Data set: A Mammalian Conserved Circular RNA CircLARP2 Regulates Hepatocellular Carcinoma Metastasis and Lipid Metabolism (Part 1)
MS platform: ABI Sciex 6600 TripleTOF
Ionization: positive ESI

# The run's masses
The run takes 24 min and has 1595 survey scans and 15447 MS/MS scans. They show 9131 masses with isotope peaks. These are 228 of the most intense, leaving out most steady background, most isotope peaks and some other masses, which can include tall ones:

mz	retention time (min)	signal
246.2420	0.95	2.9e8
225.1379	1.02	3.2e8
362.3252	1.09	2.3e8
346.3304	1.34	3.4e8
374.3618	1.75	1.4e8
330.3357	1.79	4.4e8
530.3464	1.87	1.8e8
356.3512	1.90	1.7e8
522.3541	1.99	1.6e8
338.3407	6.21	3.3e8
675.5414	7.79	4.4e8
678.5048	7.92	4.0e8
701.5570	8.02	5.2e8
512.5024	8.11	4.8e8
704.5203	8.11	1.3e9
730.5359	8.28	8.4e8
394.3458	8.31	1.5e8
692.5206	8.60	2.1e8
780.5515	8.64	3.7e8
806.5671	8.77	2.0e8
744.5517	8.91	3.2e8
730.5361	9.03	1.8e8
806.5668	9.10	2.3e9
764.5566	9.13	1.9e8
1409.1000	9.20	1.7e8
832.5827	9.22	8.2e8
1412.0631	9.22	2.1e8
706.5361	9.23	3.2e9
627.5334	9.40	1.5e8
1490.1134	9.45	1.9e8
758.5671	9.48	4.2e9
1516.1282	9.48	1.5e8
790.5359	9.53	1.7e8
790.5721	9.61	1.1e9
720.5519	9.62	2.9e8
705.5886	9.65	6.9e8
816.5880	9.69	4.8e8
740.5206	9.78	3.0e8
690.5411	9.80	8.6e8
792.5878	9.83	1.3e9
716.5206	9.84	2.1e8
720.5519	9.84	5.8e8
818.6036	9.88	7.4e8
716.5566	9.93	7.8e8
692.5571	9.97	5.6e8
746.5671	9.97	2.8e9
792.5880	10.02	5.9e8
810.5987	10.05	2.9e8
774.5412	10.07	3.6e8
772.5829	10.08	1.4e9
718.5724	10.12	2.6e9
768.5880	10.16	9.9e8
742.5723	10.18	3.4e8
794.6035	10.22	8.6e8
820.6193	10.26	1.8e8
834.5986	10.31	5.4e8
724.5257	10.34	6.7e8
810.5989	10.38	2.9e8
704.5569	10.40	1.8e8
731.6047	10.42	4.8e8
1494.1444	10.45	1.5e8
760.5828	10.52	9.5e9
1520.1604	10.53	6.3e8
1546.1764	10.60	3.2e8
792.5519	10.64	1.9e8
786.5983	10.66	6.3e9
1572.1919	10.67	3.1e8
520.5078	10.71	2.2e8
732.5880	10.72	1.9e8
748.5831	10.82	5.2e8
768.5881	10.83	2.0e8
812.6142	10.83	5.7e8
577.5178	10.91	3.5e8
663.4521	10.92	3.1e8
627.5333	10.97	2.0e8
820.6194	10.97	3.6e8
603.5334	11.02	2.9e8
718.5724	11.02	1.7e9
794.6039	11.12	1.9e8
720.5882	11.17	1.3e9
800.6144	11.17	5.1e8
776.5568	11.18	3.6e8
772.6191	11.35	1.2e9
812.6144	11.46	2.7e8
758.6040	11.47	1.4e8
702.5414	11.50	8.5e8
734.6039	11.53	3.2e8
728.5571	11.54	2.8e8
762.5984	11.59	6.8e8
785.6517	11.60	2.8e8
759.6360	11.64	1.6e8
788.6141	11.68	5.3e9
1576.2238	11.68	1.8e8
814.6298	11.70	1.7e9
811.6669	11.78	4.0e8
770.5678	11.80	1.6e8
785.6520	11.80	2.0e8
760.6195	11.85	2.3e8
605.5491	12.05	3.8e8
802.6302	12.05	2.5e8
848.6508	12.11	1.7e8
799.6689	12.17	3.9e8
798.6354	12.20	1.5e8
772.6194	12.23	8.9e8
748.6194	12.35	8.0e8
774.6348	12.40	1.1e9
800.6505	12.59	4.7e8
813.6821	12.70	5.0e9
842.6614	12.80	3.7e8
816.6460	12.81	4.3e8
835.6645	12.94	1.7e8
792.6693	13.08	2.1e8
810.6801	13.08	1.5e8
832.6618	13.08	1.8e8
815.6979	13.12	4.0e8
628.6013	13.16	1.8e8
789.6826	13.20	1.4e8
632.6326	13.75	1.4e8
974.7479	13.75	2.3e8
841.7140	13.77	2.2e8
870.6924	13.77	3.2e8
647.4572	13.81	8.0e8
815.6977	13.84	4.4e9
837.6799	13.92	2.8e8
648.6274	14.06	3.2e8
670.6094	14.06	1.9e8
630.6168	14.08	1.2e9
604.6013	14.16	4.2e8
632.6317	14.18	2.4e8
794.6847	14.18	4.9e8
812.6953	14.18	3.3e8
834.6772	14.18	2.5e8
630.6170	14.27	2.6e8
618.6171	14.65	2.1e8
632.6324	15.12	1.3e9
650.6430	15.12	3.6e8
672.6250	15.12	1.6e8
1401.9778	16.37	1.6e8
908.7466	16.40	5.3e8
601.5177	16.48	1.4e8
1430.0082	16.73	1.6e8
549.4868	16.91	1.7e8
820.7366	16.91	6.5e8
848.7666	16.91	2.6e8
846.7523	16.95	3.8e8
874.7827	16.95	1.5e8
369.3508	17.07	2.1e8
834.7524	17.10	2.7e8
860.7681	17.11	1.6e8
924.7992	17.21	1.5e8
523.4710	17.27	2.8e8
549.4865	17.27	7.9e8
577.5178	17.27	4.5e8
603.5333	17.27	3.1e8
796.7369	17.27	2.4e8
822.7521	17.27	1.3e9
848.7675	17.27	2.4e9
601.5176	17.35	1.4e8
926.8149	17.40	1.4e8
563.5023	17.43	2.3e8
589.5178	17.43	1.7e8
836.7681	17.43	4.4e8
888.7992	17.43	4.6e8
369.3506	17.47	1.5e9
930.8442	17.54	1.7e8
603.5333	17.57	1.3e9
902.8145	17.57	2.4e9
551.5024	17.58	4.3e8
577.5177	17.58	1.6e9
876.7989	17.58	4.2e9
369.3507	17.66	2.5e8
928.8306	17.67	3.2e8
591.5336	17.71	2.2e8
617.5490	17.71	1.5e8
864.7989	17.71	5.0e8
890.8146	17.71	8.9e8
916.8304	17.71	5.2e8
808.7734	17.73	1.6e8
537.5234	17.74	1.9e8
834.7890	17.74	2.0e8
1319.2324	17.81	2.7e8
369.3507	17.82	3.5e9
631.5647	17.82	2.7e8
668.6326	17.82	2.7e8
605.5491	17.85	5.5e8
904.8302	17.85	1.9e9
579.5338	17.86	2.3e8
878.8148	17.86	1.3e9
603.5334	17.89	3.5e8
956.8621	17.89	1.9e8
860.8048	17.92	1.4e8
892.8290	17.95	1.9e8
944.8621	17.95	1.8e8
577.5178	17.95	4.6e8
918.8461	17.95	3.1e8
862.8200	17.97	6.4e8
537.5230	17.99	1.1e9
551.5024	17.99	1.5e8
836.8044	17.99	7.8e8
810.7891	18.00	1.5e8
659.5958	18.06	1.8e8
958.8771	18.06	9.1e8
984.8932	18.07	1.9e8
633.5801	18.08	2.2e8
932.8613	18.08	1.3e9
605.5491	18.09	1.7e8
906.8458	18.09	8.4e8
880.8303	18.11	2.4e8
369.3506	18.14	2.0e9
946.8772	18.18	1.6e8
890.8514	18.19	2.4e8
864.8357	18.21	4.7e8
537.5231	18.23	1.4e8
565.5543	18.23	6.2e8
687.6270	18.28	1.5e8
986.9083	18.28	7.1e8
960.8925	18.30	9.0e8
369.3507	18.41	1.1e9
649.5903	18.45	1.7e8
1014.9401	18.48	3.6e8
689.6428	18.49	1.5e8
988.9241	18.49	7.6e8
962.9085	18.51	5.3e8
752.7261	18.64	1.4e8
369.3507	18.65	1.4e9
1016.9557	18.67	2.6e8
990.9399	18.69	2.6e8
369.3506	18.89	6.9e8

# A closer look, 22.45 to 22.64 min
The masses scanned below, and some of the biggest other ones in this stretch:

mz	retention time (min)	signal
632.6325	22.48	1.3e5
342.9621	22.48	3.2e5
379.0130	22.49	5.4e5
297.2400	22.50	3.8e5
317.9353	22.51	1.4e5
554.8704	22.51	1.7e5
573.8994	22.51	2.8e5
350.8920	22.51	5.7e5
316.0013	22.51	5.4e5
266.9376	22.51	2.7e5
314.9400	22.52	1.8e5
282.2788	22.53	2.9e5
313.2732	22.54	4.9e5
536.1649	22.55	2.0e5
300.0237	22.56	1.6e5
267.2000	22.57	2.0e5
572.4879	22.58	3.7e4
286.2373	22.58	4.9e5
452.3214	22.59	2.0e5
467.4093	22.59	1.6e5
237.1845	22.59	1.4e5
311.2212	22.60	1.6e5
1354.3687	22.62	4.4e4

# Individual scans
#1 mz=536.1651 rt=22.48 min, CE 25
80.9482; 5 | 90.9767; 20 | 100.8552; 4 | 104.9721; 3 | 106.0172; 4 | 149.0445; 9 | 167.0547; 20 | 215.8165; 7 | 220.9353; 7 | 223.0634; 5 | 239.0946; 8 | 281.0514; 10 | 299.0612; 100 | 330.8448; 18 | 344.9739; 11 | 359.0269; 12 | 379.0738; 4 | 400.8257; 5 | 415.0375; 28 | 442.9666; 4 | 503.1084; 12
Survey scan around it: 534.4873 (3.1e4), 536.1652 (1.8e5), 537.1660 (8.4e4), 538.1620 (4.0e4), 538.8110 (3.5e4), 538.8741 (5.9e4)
Reads as siloxane background ion. Estimated probability 0.95.

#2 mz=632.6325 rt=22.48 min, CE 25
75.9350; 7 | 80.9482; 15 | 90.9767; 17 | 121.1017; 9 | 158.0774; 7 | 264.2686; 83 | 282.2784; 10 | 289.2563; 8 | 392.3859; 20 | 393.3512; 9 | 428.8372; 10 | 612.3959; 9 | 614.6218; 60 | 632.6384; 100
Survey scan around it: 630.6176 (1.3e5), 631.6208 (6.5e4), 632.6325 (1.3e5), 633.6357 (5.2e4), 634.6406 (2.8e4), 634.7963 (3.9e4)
Cer 18:1;O2/24:0, C42H83NO3, [M+H-H2O]+; ceramide by its class-specific fragments.

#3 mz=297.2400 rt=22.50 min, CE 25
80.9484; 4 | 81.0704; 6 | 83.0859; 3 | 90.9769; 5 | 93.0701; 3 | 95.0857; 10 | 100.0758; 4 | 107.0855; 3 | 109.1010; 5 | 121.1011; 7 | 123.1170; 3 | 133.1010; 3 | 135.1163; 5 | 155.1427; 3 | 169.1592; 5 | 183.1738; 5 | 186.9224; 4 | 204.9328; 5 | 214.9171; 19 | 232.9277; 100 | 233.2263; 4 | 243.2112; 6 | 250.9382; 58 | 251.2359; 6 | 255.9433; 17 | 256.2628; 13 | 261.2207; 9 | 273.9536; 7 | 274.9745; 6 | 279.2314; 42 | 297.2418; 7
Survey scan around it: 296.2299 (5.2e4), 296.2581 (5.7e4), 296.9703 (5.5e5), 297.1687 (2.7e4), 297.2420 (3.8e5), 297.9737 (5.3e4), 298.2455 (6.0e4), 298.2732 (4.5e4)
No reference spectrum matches. No formula scored well. Mass differences fit H2O to 279.2314. Fragments with one fitting formula: 95.0857 C7H11+, 81.0704 C6H9+. The spectrum may be mixed.

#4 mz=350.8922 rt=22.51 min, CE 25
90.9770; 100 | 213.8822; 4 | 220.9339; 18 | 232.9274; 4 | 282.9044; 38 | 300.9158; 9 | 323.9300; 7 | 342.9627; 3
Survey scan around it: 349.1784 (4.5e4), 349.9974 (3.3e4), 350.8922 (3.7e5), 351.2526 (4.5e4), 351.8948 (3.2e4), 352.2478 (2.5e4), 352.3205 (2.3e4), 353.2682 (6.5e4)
Reads as inorganic or metal-containing ion. Estimated probability 0.80.

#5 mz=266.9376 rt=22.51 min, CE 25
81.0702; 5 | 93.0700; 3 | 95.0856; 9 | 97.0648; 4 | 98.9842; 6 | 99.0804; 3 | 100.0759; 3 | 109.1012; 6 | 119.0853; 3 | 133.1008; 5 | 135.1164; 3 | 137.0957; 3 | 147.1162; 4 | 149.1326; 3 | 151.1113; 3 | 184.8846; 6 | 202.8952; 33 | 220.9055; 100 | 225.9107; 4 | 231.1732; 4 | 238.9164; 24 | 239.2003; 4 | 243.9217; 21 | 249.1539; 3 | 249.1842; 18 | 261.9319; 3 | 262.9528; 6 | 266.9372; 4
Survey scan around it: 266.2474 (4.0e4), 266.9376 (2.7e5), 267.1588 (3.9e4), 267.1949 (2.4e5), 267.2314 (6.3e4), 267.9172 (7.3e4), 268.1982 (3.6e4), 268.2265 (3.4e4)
Reads as inorganic or metal-containing ion. This scan alone may not settle the call. Estimated probability 0.78. The spectrum may be mixed.

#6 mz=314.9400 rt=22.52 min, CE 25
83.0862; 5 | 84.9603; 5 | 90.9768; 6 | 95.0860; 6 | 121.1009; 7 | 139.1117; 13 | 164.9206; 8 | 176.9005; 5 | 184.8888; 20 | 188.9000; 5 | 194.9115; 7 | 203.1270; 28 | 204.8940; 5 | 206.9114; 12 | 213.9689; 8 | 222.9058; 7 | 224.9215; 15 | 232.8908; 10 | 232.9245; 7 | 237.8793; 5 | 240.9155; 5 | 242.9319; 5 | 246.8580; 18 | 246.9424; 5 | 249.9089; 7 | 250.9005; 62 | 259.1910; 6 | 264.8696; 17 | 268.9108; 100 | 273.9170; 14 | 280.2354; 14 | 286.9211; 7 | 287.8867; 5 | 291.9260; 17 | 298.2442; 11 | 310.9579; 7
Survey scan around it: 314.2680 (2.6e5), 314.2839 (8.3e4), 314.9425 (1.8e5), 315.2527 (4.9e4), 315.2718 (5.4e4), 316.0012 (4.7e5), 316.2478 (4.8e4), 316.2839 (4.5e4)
Reads as inorganic or metal-containing ion. Estimated probability 0.65.

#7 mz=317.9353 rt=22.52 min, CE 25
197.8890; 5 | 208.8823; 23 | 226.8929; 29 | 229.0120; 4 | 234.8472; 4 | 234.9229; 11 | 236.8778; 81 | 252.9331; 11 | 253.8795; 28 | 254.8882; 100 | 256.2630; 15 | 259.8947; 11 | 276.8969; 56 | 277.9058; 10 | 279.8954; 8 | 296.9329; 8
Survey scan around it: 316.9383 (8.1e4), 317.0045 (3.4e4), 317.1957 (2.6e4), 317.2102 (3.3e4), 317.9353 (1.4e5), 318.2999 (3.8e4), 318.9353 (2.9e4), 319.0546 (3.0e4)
Reads as inorganic or metal-containing ion. Estimated probability 0.80.

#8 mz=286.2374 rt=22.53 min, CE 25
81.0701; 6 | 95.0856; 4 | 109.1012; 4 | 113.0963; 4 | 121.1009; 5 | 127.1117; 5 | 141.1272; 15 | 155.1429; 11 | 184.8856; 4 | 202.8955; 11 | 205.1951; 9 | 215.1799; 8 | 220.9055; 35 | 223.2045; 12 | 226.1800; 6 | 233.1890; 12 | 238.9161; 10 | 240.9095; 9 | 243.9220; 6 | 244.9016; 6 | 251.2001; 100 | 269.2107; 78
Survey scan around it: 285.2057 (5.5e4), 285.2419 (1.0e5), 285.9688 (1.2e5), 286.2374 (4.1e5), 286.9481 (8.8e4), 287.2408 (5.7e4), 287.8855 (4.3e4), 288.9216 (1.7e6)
C16H32NO3+; most likely C16H28O3 as [M+NH4]+. No structure assigned. Estimated probability 0.83.

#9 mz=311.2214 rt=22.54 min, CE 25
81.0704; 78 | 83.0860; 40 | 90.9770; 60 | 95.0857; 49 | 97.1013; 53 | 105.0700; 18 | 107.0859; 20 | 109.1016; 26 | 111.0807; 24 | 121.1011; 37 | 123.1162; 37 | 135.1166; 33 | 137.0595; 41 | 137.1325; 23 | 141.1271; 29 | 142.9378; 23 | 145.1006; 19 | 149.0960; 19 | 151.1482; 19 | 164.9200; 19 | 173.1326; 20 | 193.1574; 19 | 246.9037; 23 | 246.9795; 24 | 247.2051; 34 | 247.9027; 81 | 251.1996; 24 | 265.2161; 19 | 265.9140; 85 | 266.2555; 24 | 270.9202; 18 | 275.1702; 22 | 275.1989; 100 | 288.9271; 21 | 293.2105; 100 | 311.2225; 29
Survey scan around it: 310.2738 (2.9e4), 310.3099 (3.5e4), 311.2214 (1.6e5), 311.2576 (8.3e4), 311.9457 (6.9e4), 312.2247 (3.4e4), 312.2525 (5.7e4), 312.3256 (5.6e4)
Ion formula probably C18H31O4+. Estimated probability 0.80.

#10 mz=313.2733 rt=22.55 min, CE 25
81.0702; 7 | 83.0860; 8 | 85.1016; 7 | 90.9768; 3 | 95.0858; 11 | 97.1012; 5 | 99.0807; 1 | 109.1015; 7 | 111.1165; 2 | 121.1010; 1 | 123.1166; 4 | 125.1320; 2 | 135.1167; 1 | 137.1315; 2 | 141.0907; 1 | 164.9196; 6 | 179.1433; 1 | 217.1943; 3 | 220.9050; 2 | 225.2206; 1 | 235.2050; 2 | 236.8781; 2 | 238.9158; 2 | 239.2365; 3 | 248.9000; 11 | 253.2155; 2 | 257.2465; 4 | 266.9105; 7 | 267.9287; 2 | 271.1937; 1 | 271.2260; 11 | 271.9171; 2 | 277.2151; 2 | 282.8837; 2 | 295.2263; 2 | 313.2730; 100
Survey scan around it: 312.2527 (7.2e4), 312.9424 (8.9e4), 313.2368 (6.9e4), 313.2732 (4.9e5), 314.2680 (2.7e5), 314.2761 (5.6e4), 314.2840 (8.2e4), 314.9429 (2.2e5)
Probably MG 16:0, C19H38O4, as [M+H-H2O]+. Estimated probability 0.71.

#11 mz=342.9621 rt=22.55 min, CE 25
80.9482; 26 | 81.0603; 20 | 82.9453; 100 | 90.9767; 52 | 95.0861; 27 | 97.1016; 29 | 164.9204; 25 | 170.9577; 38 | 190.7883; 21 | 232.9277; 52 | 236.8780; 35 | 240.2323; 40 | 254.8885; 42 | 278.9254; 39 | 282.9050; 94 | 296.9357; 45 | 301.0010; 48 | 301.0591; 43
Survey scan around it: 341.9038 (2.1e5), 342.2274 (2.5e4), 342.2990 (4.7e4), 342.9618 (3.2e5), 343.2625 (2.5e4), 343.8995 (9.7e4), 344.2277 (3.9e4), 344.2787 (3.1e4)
Reads as inorganic or metal-containing ion. Estimated probability 0.80.

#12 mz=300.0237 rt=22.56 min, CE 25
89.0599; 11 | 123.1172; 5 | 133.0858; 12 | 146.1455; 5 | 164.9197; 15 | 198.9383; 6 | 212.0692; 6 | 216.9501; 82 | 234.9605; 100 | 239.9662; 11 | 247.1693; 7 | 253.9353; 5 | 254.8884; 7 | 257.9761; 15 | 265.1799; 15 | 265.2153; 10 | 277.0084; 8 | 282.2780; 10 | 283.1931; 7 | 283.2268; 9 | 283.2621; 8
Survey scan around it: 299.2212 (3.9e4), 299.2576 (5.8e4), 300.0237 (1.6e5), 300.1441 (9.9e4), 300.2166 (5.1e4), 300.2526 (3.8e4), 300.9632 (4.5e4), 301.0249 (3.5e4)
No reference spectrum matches. No formula scored well. Fragments with one fitting formula: 89.0599 C4H9O2+. The spectrum may be mixed.

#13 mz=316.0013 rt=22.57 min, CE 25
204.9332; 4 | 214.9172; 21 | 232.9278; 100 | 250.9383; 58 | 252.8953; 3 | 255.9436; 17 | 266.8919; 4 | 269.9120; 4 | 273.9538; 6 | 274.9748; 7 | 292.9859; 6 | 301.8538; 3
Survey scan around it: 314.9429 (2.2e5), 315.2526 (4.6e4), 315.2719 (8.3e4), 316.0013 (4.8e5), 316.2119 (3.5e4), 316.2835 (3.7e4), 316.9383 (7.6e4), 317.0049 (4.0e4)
Reads as inorganic or metal-containing ion. Estimated probability 0.80.

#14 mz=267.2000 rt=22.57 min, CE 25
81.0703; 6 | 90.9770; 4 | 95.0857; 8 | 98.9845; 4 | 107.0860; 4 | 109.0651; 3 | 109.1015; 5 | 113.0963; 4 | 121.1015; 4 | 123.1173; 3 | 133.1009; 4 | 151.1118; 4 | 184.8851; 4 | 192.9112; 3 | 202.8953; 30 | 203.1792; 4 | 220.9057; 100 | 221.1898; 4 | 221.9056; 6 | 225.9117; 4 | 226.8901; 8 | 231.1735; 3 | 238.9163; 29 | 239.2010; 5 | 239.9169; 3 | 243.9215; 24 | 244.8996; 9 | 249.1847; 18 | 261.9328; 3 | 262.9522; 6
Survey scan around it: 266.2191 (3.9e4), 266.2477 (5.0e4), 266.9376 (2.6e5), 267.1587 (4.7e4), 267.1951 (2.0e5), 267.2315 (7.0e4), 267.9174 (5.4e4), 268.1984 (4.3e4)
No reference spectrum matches. No formula scored well.

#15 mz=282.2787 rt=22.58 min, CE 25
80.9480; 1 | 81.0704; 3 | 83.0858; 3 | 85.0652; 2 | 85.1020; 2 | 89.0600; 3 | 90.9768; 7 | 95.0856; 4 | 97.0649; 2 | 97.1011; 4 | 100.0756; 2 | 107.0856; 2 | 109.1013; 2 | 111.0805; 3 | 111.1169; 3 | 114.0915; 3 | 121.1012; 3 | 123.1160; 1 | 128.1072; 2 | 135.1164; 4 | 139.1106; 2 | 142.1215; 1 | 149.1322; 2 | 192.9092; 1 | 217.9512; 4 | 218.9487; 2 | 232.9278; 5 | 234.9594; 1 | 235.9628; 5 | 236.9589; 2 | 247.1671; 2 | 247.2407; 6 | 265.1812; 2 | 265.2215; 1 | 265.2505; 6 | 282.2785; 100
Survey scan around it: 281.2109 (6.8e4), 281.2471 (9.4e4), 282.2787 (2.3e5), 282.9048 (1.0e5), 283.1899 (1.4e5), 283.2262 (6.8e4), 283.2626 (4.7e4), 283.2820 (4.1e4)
The ion is C18H36NO+. Possibly formed in the source.

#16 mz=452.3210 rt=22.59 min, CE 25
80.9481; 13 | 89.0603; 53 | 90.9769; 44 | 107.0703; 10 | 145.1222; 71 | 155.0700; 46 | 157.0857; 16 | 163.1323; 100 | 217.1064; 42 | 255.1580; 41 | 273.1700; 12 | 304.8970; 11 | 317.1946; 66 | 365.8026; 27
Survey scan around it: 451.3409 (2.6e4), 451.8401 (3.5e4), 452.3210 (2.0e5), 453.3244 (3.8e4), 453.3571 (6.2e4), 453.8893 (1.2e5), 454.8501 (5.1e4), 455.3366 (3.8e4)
[M+NH4]+ of C22H42O8; probably Bis[2-(2-butoxyethoxy)ethyl] hexandioate, CCCCOCCOCCOC(=O)CCCCC(=O)OCCOCCOCCCC or a near isomer. Estimated probability 0.88.
Structure candidates for C22H42O8 [M+NH4]+, most likely first: Bis[2-(2-butoxyethoxy)ethyl] hexandioate, CCCCOCCOCCOC(=O)CCCCC(=O)OCCOCCOCCCC (0.34); bis[2-(2-butoxyethoxy)ethyl] 2-propylpropanedioate, CCCCOCCOCCOC(=O)C(CCC)C(=O)OCCOCCOCCCC (0.04); bis[2-[2-(2-methylpropoxy)ethoxy]ethyl] hexanedioate, CC(C)COCCOCCOC(=O)CCCCC(=O)OCCOCCOCC(C)C (0.04); bis[2-(2-butoxyethoxy)ethyl] 3-methylpentanedioate, CCCCOCCOCCOC(=O)CC(C)CC(=O)OCCOCCOCCCC (0.03); not listed (0.55)

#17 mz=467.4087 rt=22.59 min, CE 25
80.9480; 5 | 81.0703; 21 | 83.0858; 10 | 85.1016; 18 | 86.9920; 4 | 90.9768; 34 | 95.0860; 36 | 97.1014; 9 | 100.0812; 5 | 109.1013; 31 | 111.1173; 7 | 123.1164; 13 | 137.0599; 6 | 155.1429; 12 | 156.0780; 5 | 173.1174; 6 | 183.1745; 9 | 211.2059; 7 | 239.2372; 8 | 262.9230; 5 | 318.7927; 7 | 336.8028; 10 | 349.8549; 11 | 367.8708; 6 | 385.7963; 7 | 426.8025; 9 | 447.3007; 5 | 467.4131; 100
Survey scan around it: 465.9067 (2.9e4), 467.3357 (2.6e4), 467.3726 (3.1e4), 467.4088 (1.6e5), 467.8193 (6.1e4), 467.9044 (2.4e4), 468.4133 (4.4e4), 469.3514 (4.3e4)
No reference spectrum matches. No formula scored well. Fragments with one fitting formula: 123.1164 C9H15+, 109.1013 C8H13+, 95.0860 C7H11+, 85.1016 C6H13+, 81.0703 C6H9+.

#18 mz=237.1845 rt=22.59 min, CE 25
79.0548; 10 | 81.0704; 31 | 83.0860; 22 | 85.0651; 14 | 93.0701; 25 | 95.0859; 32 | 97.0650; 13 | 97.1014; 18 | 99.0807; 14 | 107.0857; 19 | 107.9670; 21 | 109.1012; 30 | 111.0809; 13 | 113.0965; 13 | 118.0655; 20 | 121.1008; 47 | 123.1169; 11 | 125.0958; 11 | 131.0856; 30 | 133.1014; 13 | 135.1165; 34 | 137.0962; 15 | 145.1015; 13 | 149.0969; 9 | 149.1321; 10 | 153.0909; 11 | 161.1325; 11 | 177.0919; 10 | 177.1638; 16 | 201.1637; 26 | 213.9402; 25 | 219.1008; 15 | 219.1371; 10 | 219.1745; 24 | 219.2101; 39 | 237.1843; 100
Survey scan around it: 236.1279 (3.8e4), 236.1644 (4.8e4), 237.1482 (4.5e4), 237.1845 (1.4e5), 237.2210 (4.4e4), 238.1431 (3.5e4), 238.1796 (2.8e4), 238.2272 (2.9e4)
The ion is C15H25O2+. Estimated probability 1.00.

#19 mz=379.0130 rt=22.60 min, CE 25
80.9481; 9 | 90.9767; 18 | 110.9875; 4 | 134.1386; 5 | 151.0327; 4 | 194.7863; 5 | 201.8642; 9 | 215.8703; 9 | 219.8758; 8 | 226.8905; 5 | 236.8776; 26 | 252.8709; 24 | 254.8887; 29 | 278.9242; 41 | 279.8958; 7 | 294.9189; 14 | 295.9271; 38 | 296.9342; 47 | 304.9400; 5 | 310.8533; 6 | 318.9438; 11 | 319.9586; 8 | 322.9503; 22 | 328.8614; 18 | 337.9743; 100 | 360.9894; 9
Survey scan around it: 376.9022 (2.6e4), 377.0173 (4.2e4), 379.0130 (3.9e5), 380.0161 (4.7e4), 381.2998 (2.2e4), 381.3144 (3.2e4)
Reads as inorganic or metal-containing ion. Estimated probability 0.80.

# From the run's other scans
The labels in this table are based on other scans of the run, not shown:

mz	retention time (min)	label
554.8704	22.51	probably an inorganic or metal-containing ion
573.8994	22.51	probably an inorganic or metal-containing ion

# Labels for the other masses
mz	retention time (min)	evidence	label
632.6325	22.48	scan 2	Cer 18:1;O2/24:0, C42H83NO3 [M+H-H2O]+
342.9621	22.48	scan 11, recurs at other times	probably an inorganic or metal-containing ion (perhaps background, or a peak's tail)
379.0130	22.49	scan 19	probably an inorganic or metal-containing ion
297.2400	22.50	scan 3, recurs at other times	unknown (perhaps background, or a peak's tail)
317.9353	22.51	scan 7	probably an inorganic or metal-containing ion
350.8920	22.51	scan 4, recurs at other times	probably an inorganic or metal-containing ion (perhaps background, or a peak's tail)
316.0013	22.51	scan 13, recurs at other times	probably an inorganic or metal-containing ion (perhaps background, or a peak's tail)
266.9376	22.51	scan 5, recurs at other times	probably an inorganic or metal-containing ion (perhaps background, or a peak's tail)
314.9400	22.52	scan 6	probably an inorganic or metal-containing ion
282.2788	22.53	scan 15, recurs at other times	probably C18H36NO+ (perhaps background, or a peak's tail)
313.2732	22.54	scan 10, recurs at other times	likely MG 16:0, C19H38O4 [M+H-H2O]+ (perhaps background, or a peak's tail)
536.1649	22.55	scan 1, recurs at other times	probably a siloxane background ion (perhaps background, or a peak's tail)
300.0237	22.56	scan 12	unknown
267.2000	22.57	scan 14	unknown
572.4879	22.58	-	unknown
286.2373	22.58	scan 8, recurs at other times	probably C16H28O3 [M+NH4]+ (perhaps background, or a peak's tail)
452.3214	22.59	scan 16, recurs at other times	likely Bis[2-(2-butoxyethoxy)ethyl] hexandioate or an isomer, C22H42O8 [M+NH4]+, usually a lab contaminant (perhaps background, or a peak's tail)
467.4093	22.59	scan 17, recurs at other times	unknown (perhaps background, or a peak's tail)
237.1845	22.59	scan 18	C15H25O2+
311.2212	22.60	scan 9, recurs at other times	tentatively C18H31O4+ (perhaps background, or a peak's tail)
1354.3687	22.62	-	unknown